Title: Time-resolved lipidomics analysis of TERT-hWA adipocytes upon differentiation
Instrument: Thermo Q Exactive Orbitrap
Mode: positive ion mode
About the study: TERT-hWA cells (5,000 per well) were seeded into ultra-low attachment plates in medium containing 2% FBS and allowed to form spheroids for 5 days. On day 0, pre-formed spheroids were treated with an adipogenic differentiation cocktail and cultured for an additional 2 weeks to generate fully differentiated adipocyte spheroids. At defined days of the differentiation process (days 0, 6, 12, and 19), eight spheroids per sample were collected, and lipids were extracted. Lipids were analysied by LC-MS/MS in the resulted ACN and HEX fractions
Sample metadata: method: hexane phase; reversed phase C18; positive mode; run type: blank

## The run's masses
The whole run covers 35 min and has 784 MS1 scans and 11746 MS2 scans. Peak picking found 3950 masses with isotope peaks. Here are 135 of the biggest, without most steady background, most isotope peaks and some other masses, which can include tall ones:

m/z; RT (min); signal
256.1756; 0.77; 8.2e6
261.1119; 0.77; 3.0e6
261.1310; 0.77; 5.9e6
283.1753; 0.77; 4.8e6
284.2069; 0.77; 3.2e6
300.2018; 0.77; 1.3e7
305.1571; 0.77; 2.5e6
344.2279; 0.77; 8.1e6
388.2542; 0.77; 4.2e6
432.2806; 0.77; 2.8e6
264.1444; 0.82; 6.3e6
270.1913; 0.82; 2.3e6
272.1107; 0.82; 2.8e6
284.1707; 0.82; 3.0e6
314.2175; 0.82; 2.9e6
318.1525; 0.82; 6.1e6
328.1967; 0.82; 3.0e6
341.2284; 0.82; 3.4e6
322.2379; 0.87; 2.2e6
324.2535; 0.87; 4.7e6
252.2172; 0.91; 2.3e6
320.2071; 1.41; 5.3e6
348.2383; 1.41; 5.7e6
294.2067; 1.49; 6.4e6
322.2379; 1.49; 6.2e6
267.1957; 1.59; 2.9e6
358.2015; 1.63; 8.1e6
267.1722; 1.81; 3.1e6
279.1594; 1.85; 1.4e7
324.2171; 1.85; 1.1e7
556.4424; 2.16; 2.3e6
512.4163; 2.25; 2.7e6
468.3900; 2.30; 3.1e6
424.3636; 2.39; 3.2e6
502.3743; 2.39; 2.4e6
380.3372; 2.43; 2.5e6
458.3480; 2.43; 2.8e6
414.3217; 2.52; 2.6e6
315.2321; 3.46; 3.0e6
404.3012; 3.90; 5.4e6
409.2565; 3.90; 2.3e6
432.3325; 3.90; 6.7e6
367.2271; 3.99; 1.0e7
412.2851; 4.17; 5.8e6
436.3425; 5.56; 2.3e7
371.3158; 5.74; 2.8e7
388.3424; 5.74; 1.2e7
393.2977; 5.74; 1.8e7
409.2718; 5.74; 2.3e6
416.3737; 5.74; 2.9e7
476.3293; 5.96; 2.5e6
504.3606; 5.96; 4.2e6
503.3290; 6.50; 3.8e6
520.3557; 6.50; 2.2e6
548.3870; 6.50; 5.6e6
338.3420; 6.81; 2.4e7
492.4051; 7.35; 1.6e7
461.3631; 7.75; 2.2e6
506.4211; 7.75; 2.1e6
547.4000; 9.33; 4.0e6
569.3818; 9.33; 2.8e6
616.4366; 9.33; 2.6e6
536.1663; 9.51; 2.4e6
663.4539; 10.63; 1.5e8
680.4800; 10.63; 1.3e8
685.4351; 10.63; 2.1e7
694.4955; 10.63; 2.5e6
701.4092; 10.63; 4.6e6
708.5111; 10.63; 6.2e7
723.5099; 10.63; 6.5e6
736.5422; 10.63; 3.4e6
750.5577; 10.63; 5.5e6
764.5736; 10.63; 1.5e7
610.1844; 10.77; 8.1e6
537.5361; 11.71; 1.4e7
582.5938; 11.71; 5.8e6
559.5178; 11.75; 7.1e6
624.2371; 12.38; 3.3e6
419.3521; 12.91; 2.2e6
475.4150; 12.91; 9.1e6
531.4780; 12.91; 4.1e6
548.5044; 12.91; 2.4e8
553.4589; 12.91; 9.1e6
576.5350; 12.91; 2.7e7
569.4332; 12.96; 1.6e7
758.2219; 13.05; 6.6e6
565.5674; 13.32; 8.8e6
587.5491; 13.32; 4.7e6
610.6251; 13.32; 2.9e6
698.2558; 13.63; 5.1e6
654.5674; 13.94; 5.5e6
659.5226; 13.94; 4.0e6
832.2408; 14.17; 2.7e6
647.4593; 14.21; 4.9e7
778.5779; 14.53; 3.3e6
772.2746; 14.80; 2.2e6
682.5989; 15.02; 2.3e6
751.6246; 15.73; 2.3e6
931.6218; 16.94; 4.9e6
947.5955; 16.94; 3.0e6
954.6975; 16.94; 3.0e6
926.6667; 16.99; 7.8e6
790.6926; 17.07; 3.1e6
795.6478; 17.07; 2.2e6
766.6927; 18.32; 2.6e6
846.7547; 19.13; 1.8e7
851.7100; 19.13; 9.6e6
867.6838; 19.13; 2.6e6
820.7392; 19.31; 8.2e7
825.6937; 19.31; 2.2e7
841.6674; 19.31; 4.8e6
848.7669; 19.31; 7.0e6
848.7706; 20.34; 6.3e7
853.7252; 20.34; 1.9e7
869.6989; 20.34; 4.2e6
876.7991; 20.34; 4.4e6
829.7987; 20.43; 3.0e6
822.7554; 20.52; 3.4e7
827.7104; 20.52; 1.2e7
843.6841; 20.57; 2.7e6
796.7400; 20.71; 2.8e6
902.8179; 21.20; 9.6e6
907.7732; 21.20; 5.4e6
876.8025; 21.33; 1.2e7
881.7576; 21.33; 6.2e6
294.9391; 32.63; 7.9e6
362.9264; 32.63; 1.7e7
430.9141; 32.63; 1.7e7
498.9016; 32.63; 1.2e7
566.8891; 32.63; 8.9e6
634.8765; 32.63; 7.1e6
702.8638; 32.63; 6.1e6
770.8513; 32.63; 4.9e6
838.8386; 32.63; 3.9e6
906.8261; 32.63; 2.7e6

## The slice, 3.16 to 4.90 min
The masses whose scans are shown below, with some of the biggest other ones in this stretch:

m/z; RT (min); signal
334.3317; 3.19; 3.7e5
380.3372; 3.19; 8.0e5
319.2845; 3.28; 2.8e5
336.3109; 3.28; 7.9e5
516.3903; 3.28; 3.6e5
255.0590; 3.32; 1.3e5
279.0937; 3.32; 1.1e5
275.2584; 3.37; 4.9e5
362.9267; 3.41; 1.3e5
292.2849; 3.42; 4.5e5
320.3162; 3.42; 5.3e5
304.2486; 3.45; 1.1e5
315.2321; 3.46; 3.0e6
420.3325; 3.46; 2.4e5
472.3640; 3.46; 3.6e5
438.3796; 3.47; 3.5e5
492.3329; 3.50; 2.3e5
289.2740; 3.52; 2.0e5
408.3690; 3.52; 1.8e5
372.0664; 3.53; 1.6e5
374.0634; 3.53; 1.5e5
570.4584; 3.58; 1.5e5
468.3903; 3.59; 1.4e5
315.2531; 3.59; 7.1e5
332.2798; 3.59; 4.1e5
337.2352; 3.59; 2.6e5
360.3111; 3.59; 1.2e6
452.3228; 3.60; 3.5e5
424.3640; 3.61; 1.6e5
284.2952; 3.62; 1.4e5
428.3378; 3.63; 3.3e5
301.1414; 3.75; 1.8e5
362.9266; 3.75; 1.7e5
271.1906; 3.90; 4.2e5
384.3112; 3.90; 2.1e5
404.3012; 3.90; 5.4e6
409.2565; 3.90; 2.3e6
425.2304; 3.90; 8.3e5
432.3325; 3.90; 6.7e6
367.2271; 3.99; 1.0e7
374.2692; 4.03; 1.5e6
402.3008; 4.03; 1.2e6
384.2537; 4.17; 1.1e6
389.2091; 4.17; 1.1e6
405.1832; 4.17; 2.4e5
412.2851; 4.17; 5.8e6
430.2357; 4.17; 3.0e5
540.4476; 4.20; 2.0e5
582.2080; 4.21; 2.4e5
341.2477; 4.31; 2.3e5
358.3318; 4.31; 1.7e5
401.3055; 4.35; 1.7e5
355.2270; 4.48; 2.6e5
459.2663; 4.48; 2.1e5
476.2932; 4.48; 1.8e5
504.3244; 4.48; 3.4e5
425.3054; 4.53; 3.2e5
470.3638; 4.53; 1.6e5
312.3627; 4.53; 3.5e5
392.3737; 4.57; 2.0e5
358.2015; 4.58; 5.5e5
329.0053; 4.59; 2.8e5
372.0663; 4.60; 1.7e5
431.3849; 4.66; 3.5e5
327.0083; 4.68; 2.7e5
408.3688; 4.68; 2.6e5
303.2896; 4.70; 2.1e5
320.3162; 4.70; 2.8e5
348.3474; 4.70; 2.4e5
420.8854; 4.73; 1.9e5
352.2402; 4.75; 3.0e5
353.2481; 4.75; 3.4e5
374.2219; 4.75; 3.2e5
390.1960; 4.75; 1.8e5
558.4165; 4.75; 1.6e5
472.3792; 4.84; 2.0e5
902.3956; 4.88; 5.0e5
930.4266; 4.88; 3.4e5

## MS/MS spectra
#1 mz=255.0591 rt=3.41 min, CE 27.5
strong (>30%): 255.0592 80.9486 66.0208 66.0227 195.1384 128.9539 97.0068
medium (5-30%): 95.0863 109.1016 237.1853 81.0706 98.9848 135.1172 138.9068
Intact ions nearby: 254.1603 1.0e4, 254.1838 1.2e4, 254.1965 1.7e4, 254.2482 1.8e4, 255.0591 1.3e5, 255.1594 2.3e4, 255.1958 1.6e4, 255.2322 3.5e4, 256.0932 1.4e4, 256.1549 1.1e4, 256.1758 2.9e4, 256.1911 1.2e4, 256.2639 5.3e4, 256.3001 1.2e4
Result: Not annotated.

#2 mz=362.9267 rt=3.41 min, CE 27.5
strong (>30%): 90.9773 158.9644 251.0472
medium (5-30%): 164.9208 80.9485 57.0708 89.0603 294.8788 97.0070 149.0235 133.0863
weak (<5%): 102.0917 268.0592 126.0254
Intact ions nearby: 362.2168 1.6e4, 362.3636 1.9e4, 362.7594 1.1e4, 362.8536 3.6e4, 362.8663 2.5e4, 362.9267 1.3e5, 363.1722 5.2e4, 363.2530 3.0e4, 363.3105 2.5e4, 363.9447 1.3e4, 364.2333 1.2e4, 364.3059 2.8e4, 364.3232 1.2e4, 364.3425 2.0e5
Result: Reads as salt cluster ion. Estimated probability 0.94. The spectrum may be mixed.

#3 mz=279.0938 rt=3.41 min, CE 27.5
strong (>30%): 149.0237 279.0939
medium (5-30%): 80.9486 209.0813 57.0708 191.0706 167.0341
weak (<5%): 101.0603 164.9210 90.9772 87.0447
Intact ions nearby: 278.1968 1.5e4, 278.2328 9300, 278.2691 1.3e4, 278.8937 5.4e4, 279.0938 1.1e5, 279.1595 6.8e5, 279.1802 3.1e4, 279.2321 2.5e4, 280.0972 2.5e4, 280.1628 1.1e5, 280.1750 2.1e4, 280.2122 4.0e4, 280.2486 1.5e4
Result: Tentative composition C18H16OP+. Much of the strong signal is not assigned to this ion. The spectrum may be mixed.

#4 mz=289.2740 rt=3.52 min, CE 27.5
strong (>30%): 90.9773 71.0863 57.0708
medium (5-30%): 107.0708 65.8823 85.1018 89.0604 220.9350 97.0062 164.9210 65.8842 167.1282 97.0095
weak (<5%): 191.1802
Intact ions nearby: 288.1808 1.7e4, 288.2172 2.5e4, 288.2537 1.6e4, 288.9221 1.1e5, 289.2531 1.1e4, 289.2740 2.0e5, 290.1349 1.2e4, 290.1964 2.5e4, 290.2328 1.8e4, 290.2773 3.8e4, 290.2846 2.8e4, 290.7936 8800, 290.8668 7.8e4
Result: Likely formula C17H36O3 ([M+H]+, ion C17H37O3+). Much of the strong signal is not assigned to this ion.

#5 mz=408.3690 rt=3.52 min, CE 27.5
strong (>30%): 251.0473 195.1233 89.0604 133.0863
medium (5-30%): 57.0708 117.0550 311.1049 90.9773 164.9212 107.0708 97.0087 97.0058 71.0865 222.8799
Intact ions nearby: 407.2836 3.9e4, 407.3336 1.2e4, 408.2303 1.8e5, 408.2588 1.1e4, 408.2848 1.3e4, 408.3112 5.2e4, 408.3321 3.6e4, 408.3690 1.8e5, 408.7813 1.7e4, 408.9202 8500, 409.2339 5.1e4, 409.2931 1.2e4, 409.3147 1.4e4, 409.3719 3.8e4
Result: Tentative composition C22H50NO5+. Estimated probability 0.64. The spectrum may be mixed.
Chance of each structure for C22H46O5 [M+NH4]+: 2-[2-[2-(2-tetradecoxyethoxy)ethoxy]ethoxy]ethanol, CCCCCCCCCCCCCCOCCOCCOCCOCCO (0.39); CCCCCCCCCCCCC(C)OCCOCCOCCOCCO (in silico) (0.03); something else (0.58)

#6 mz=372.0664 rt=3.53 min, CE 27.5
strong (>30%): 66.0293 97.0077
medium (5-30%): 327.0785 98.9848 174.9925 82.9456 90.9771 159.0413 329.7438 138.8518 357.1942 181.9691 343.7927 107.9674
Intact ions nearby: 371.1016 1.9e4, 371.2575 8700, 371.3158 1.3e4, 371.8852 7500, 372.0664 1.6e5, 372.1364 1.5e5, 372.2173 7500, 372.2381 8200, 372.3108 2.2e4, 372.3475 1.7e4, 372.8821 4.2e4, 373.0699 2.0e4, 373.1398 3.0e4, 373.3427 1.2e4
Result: Reads as inorganic or metal-containing ion. This scan alone may not settle the call. Estimated probability 0.78. The spectrum may be mixed.

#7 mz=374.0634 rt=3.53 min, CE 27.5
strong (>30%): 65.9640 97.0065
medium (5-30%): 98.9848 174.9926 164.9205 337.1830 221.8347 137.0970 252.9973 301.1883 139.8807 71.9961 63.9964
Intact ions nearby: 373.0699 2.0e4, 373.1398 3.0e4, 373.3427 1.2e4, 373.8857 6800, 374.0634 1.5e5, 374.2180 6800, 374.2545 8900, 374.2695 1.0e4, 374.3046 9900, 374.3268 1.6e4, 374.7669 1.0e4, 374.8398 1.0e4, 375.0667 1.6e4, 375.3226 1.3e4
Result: Reads as inorganic or metal-containing ion. This scan alone may not settle the call. Estimated probability 0.78.

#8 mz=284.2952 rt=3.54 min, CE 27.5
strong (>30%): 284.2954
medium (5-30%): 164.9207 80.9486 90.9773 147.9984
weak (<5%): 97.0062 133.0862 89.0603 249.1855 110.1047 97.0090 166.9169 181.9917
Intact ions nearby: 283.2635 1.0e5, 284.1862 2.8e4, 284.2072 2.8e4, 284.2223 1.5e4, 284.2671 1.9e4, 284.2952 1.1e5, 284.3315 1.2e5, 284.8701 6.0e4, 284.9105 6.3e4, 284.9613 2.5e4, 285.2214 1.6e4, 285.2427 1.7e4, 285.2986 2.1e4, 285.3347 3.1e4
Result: No annotation. The spectrum may be mixed.

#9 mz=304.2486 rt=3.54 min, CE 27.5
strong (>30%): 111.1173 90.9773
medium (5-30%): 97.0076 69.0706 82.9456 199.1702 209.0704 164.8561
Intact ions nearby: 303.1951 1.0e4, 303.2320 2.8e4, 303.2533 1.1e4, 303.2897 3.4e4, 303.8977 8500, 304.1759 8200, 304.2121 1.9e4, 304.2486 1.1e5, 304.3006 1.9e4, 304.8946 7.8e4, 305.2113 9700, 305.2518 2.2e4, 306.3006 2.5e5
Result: [M+NH4]+ of C16H30O4, probably 2,2,4-Trimethyl-1,3-pentadienol diisobutyrate, CC(C)C(=O)OCC(C)(C)C(OC(=O)C(C)C)C(C)C. Estimated probability 0.83. Likely class: Carboxylic acids and derivatives. This scan alone may not settle the call.
Chance of each structure for C16H30O4 [M+NH4]+: 2,2,4-Trimethyl-1,3-pentadienol diisobutyrate, CC(C)C(=O)OCC(C)(C)C(OC(=O)C(C)C)C(C)C (0.83); something else (0.17)

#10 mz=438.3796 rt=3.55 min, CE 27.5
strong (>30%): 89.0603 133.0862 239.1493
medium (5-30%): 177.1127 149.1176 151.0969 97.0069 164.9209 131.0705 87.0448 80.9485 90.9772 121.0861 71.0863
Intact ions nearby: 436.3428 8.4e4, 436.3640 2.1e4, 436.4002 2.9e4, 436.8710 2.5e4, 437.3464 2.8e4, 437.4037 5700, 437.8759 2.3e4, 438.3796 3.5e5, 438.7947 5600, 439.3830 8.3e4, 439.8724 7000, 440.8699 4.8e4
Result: Likely formula C23H48O6 ([M+NH4]+, ion C23H52NO6+). Estimated probability 0.87. Likely class: Organooxygen compounds.
Chance of each structure for C23H48O6 [M+NH4]+: 2-[2-[2-[2-(2-tridecoxyethoxy)ethoxy]ethoxy]ethoxy]ethanol, CCCCCCCCCCCCCOCCOCCOCCOCCOCCO (0.13); CCCCCCCCCCCC(C)OCCOCCOCCOCCOCCO (in silico) (0.08); CCCCCCCC(CCCCC)OCCOCCOCCOCCOCCO (0.03); something else (0.76)

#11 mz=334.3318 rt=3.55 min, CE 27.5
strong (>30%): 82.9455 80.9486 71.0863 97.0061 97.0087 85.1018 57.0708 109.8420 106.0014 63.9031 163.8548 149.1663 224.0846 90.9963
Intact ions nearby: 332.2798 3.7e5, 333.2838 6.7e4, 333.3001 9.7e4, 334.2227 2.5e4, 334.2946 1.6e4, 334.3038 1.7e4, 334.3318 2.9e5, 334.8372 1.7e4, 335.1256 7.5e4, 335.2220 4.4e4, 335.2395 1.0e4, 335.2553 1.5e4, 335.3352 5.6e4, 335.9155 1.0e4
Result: Tentative composition C19H44NO3+. This scan alone may not settle the call. Much of the strong signal is not assigned to this ion.

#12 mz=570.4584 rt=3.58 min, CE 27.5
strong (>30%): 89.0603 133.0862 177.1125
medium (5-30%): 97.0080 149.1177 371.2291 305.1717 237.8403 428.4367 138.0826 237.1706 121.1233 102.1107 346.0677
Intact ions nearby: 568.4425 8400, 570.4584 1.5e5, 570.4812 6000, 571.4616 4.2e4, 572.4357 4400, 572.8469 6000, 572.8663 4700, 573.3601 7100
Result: Likely formula C29H60O9 ([M+NH4]+, ion C29H64NO9+). Estimated probability 0.89. Likely class: Organooxygen compounds.
Chance of each structure for C29H60O9 [M+NH4]+: CCCCCCCCCCCCCOCCOCCOCCOCCOCCOCCOCCOCCO (0.17); CCCCCCCCCCCC(C)OCCOCCOCCOCCOCCOCCOCCOCCO (0.10); CCCCCCCCCCOCCOCCOCCOCCOCCOCCOCCOCCOC(C)C (0.05); CC(C)CCCCCCCCCCOCCOCCOCCOCCOCCOCCOCCOCCO (0.03); something else (0.65)

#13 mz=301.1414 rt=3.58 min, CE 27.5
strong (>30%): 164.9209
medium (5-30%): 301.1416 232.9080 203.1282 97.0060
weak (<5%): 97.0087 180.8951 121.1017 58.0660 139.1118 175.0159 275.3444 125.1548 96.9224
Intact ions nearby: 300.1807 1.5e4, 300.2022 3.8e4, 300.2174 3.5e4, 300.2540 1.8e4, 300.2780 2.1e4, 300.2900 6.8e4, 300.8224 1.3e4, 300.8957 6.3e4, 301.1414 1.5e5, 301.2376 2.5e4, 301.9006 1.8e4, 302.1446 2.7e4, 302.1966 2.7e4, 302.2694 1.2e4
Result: Composition C16H22NaO4+; not identified further. This ion alone may not settle the call. Much of the strong signal is not assigned to this ion.

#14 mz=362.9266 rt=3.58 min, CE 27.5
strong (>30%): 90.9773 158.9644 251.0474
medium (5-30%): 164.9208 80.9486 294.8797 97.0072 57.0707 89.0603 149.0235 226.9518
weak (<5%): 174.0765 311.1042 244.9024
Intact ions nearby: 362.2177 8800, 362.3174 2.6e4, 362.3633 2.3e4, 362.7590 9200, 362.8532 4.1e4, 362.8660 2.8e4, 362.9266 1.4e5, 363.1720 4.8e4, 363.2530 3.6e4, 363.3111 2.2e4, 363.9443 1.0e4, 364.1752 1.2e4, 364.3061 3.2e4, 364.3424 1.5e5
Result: Reads as salt cluster ion. Estimated probability 0.94. The spectrum may be mixed.

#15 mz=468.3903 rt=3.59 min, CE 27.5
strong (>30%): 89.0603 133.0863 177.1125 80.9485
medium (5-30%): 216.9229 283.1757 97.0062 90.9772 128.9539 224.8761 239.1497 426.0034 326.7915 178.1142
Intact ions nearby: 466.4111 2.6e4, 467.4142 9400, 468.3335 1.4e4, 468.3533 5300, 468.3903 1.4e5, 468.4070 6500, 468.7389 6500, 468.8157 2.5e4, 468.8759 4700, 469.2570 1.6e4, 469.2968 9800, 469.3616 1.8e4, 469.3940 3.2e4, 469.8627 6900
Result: Assigned ions: 283.1757 C12H27O7+, 239.1497 C10H23O6+. Likely formula C24H50O7 ([M+NH4]+, ion C24H54NO7+). Estimated probability 0.78. Likely class: Organooxygen compounds.
Chance of each structure for C24H50O7 [M+NH4]+: Hexaethylene glycol monododecyl ether, CCCCCCCCCCCCOCCOCCOCCOCCOCCOCCO (0.19); something else (0.81)

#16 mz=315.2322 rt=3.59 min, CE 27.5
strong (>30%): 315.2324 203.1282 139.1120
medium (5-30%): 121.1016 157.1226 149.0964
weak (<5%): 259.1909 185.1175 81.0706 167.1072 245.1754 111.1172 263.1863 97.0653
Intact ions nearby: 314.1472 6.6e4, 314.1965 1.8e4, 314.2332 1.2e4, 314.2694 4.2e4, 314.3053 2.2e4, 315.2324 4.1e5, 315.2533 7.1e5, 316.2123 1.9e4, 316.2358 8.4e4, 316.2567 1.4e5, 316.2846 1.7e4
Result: Composition C21H31O2+; not identified further. This scan alone may not settle the call. Estimated probability 0.98. The spectrum may be mixed.
Chance of each structure for C21H30O2 [M+H]+: delta9-Tetrahydrocannabinol, CCCCCc1cc(O)c2c(c1)OC(C)(C)C1CCC(C)=CC21 (0.27); something else (0.73)

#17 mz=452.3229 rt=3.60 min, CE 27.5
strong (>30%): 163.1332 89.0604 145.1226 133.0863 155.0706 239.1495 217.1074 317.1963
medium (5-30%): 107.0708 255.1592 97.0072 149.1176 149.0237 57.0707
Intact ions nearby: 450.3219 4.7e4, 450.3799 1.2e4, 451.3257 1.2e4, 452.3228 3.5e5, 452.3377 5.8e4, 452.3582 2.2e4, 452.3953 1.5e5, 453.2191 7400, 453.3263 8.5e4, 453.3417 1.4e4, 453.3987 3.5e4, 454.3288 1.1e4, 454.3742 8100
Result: [M+NH4]+ of C22H42O8, probably Bis[2-(2-butoxyethoxy)ethyl] hexandioate, CCCCOCCOCCOC(=O)CCCCC(=O)OCCOCCOCCCC. Estimated probability 0.72.
Chance of each structure for C22H42O8 [M+NH4]+: Bis[2-(2-butoxyethoxy)ethyl] hexandioate, CCCCOCCOCCOC(=O)CCCCC(=O)OCCOCCOCCCC (0.72); something else (0.28)

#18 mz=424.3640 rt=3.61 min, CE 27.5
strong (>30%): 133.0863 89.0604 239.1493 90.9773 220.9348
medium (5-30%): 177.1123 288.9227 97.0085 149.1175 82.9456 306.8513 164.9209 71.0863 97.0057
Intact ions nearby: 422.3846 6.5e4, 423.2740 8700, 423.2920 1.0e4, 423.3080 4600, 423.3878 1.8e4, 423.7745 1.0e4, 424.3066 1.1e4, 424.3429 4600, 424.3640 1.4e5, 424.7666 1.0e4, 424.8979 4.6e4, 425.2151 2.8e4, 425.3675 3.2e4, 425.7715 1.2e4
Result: Assigned ions: 239.1493 C10H23O6+, 149.1175 C7H17O3+, 71.0863 C5H11+. Tentatively Laureth-5, CCCCCCCCCCCCOCCOCCOCCOCCOCCO or a related isomer (C22H46O6, [M+NH4]+). Estimated probability 0.58. Likely class: Organooxygen compounds.

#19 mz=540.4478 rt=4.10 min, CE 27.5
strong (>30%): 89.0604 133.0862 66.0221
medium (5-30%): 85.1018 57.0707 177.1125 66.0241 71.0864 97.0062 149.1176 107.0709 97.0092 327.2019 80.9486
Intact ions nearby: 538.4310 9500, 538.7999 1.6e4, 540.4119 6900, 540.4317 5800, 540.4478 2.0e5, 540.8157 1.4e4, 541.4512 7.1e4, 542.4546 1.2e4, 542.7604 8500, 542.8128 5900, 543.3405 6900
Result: Likely formula C28H58O8 ([M+NH4]+, ion C28H62NO8+). Estimated probability 0.92. Likely class: Organooxygen compounds.
Chance of each structure for C28H58O8 [M+NH4]+: CCCCCCCCCCCCCCOCCOCCOCCOCCOCCOCCOCCO (0.53); something else (0.47)

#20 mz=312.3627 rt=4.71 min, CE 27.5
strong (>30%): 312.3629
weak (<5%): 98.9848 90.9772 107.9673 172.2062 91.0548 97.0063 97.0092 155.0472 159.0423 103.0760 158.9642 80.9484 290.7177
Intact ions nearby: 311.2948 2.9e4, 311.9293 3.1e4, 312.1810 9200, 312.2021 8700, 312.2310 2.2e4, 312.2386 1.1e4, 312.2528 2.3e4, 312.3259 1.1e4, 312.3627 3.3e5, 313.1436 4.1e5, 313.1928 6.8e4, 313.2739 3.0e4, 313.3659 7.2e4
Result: Low-mass fragments fit 172.2062 C11H26N+, 103.0760 C5H11O2+, 91.0548 C7H7+. Commonly read as 91.0548 (benzyl or tropylium), though other structures fit.

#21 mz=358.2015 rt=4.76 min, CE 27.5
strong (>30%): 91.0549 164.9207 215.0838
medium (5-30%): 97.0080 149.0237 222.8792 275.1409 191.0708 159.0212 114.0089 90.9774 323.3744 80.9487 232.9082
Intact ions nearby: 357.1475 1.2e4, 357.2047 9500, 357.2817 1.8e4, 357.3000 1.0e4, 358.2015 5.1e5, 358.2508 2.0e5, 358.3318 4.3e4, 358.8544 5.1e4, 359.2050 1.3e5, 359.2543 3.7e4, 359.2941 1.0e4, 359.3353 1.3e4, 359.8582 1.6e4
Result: Tentative composition C21H28NO4+. The call may need more than this one scan.

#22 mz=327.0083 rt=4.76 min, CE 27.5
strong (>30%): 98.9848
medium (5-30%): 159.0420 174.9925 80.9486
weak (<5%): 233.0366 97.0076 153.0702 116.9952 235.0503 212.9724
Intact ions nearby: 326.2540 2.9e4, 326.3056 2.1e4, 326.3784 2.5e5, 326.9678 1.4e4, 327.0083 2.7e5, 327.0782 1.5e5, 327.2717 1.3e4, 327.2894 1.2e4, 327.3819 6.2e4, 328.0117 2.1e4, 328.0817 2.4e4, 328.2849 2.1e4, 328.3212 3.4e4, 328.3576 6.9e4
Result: Tentative composition C9H19Cl3O4P+. The spectrum may be mixed.

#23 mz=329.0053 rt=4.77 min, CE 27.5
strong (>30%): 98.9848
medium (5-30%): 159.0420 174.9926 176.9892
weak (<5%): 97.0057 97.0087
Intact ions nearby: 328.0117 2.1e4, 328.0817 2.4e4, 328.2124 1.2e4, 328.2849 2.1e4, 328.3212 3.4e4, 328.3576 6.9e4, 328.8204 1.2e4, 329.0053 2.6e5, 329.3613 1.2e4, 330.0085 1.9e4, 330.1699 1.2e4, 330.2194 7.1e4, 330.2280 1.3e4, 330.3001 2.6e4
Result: Tentative composition C9H19Cl3O4P+. What was isolated is the M+2 isotope of that ion.

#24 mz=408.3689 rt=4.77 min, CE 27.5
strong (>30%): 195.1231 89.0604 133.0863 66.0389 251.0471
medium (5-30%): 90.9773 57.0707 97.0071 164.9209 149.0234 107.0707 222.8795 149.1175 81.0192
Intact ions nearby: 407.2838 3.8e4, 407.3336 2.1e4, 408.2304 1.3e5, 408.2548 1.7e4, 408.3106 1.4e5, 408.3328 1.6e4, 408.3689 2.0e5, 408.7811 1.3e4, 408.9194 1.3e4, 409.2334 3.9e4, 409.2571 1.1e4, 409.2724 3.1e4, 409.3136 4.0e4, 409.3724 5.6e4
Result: Tentative composition C22H50NO5+. Estimated probability 0.58. The spectrum may be mixed.
Chance of each structure for C22H46O5 [M+NH4]+: 2-[2-[2-(2-tetradecoxyethoxy)ethoxy]ethoxy]ethanol, CCCCCCCCCCCCCCOCCOCCOCCOCCO (0.38); something else (0.62)

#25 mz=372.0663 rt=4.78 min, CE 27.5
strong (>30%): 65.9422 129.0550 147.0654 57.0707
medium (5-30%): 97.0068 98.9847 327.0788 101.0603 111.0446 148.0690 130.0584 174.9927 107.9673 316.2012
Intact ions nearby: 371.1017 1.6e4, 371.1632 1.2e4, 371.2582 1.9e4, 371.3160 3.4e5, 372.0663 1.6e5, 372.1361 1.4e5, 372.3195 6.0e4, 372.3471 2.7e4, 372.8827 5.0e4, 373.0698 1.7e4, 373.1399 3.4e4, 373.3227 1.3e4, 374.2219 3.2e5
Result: Low-mass fragments fit 147.0654 C6H11O4+, 129.0550 C6H9O3+, 111.0446 C6H7O2+, 101.0603 C5H9O2+. The spectrum may be mixed.

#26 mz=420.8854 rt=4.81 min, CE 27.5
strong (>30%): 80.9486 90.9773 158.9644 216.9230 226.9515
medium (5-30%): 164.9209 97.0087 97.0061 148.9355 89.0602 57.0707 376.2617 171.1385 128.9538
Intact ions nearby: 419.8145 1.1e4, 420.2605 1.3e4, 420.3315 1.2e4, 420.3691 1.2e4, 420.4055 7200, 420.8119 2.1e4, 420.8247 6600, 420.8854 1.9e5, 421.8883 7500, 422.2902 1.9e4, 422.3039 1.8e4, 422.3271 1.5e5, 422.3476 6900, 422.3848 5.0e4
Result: Reads as inorganic or metal-containing ion. Estimated probability 0.80.

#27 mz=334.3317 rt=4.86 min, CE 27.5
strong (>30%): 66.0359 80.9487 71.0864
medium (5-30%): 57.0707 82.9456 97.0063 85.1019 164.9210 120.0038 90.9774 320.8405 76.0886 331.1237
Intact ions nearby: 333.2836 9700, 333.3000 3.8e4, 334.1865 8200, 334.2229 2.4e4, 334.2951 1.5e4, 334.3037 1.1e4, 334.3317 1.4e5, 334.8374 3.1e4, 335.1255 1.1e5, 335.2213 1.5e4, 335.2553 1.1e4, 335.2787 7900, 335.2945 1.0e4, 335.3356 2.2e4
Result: Composition C19H44NO3+; not identified further. This ion alone may not settle the call. Much of the strong signal is not assigned to this ion.

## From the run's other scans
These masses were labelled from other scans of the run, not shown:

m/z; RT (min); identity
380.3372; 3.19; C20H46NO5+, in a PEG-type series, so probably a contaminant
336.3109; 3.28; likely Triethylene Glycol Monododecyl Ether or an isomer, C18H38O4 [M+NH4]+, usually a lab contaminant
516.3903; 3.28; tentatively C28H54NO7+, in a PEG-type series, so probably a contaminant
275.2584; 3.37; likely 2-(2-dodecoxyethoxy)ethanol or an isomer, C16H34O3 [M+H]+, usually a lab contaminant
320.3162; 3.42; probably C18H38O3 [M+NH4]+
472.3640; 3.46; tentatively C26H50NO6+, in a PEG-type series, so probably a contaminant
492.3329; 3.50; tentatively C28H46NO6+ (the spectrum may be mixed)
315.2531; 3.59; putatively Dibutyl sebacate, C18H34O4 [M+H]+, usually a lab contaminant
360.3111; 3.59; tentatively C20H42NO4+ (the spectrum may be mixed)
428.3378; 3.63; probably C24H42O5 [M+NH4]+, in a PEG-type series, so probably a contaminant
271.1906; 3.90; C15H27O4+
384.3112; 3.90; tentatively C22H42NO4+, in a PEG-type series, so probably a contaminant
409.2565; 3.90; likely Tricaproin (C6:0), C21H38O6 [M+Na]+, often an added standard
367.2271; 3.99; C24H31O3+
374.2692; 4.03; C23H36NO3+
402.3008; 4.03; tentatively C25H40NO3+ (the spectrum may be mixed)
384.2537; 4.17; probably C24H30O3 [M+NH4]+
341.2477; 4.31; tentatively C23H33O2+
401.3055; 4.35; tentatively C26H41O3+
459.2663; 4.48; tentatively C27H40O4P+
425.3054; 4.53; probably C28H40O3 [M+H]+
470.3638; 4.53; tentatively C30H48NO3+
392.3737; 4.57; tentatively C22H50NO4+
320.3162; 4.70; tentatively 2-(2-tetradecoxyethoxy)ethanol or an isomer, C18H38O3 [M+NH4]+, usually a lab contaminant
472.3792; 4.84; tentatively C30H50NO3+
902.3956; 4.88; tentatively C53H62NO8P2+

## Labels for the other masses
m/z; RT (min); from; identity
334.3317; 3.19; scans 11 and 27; tentatively C19H44NO3+ (the spectrum may be mixed)
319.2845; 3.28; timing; probably [M+H]+ of the molecule that gives 336.3109 (likely Triethylene Glycol Monododecyl Ether or an isomer), usually a lab contaminant
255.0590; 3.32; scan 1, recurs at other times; unlabelled (perhaps background, or a peak's tail)
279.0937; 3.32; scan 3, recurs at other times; tentatively C18H16OP+ (the spectrum may be mixed) (perhaps background, or a peak's tail)
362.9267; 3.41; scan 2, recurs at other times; probably a salt cluster ion (perhaps background, or a peak's tail)
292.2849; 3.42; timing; probably [M+NH4]+ of the molecule that gives 275.2584 (likely 2-(2-dodecoxyethoxy)ethanol or an isomer), usually a lab contaminant
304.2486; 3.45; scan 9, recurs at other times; likely 2,2,4-Trimethyl-1,3-pentadienol diisobutyrate, C16H30O4 [M+NH4]+, usually a lab contaminant (perhaps background, or a peak's tail)
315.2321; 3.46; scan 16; probably C21H31O2+ (the spectrum may be mixed)
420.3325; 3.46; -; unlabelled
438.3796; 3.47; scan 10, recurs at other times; probably C23H48O6 [M+NH4]+ (perhaps background, or a peak's tail)
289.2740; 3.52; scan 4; probably C17H36O3 [M+H]+ (the spectrum may be mixed)
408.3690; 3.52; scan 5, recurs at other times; tentatively C22H50NO5+ (the spectrum may be mixed) (perhaps background, or a peak's tail)
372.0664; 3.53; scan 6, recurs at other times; probably an inorganic or metal-containing ion (perhaps background, or a peak's tail)
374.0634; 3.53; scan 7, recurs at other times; probably an inorganic or metal-containing ion (perhaps background, or a peak's tail)
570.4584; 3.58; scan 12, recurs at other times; probably C29H60O9 [M+NH4]+ (perhaps background, or a peak's tail)
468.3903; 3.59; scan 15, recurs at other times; probably C24H50O7 [M+NH4]+ (perhaps background, or a peak's tail)
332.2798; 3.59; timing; probably [M+NH4]+ of the molecule that gives 315.2531 (putatively Dibutyl sebacate), usually a lab contaminant
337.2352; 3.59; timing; probably [M+Na]+ of the molecule that gives 315.2531 (putatively Dibutyl sebacate), usually a lab contaminant
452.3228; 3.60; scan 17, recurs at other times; likely Bis[2-(2-butoxyethoxy)ethyl] hexandioate, C22H42O8 [M+NH4]+, usually a lab contaminant (perhaps background, or a peak's tail)
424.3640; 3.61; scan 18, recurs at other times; tentatively Laureth-5 or an isomer, C22H46O6 [M+NH4]+, usually a lab contaminant (perhaps background, or a peak's tail)
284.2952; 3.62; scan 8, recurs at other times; unlabelled (perhaps background, or a peak's tail)
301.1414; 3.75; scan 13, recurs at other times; probably C16H22NaO4+ (the spectrum may be mixed) (perhaps background, or a peak's tail)
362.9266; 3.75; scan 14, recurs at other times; probably a salt cluster ion (perhaps background, or a peak's tail)
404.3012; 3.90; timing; probably [M+NH4]+ of the molecule that gives 409.2565 (likely Tricaproin (C6:0)), often an added standard
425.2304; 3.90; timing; probably [M+K]+ of the molecule that gives 409.2565 (likely Tricaproin (C6:0)), often an added standard
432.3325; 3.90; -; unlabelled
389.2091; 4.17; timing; probably [M+Na]+ of the molecule that gives 384.2537 (C24H30O3)
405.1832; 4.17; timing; probably [M+K]+ of the molecule that gives 384.2537 (C24H30O3)
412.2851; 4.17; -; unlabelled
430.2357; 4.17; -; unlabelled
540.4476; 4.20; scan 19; probably C28H58O8 [M+NH4]+
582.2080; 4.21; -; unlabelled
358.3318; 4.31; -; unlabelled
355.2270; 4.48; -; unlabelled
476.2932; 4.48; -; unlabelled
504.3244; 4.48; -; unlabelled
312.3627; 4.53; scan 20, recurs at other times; unlabelled (perhaps background, or a peak's tail)
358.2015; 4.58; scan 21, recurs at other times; tentatively C21H28NO4+ (perhaps background, or a peak's tail)
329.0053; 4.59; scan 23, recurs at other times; perhaps an isotope peak of C9H19Cl3O4P+ (perhaps background, or a peak's tail)
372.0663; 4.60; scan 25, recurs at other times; unlabelled (perhaps background, or a peak's tail)
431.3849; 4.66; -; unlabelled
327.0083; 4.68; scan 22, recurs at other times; tentatively C9H19Cl3O4P+ (the spectrum may be mixed) (perhaps background, or a peak's tail)
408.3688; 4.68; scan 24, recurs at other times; tentatively C22H50NO5+ (the spectrum may be mixed) (perhaps background, or a peak's tail)
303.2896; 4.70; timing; probably [M+H]+ of the molecule that gives 320.3162 (tentatively 2-(2-tetradecoxyethoxy)ethanol or an isomer), usually a lab contaminant
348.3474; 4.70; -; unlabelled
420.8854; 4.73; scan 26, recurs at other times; probably an inorganic or metal-containing ion (perhaps background, or a peak's tail)
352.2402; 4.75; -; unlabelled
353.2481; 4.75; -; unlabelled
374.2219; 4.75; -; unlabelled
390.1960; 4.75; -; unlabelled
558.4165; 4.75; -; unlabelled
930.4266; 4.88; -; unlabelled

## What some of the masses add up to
- At 3.28 min, 2 masses probably come from one molecule, likely Triethylene Glycol Monododecyl Ether or an isomer (C18H38O4), usually a lab contaminant: 336.3109 [M+NH4]+ and 319.2845 [M+H]+.
- At 3.37 min, 2 masses probably come from one molecule, likely 2-(2-dodecoxyethoxy)ethanol or an isomer (C16H34O3), usually a lab contaminant: 275.2584 [M+H]+ and 292.2849 [M+NH4]+.
- At 3.59 min, 3 masses probably come from one molecule, putatively Dibutyl sebacate (C18H34O4), usually a lab contaminant: 315.2531 [M+H]+, 337.2352 [M+Na]+ and 332.2798 [M+NH4]+.
- At 3.90 min, 3 masses probably come from one molecule, likely Tricaproin (C6:0) (C21H38O6), often an added standard: 409.2565 [M+Na]+, 404.3012 [M+NH4]+ and 425.2304 [M+K]+.
- At 4.17 min, 3 masses probably come from one molecule, C24H30O3: 384.2537 [M+NH4]+, 389.2091 [M+Na]+ and 405.1832 [M+K]+.
- At 4.70 min, 2 masses probably come from one molecule, tentatively 2-(2-tetradecoxyethoxy)ethanol or an isomer (C18H38O3), usually a lab contaminant: 320.3162 [M+NH4]+ and 303.2896 [M+H]+.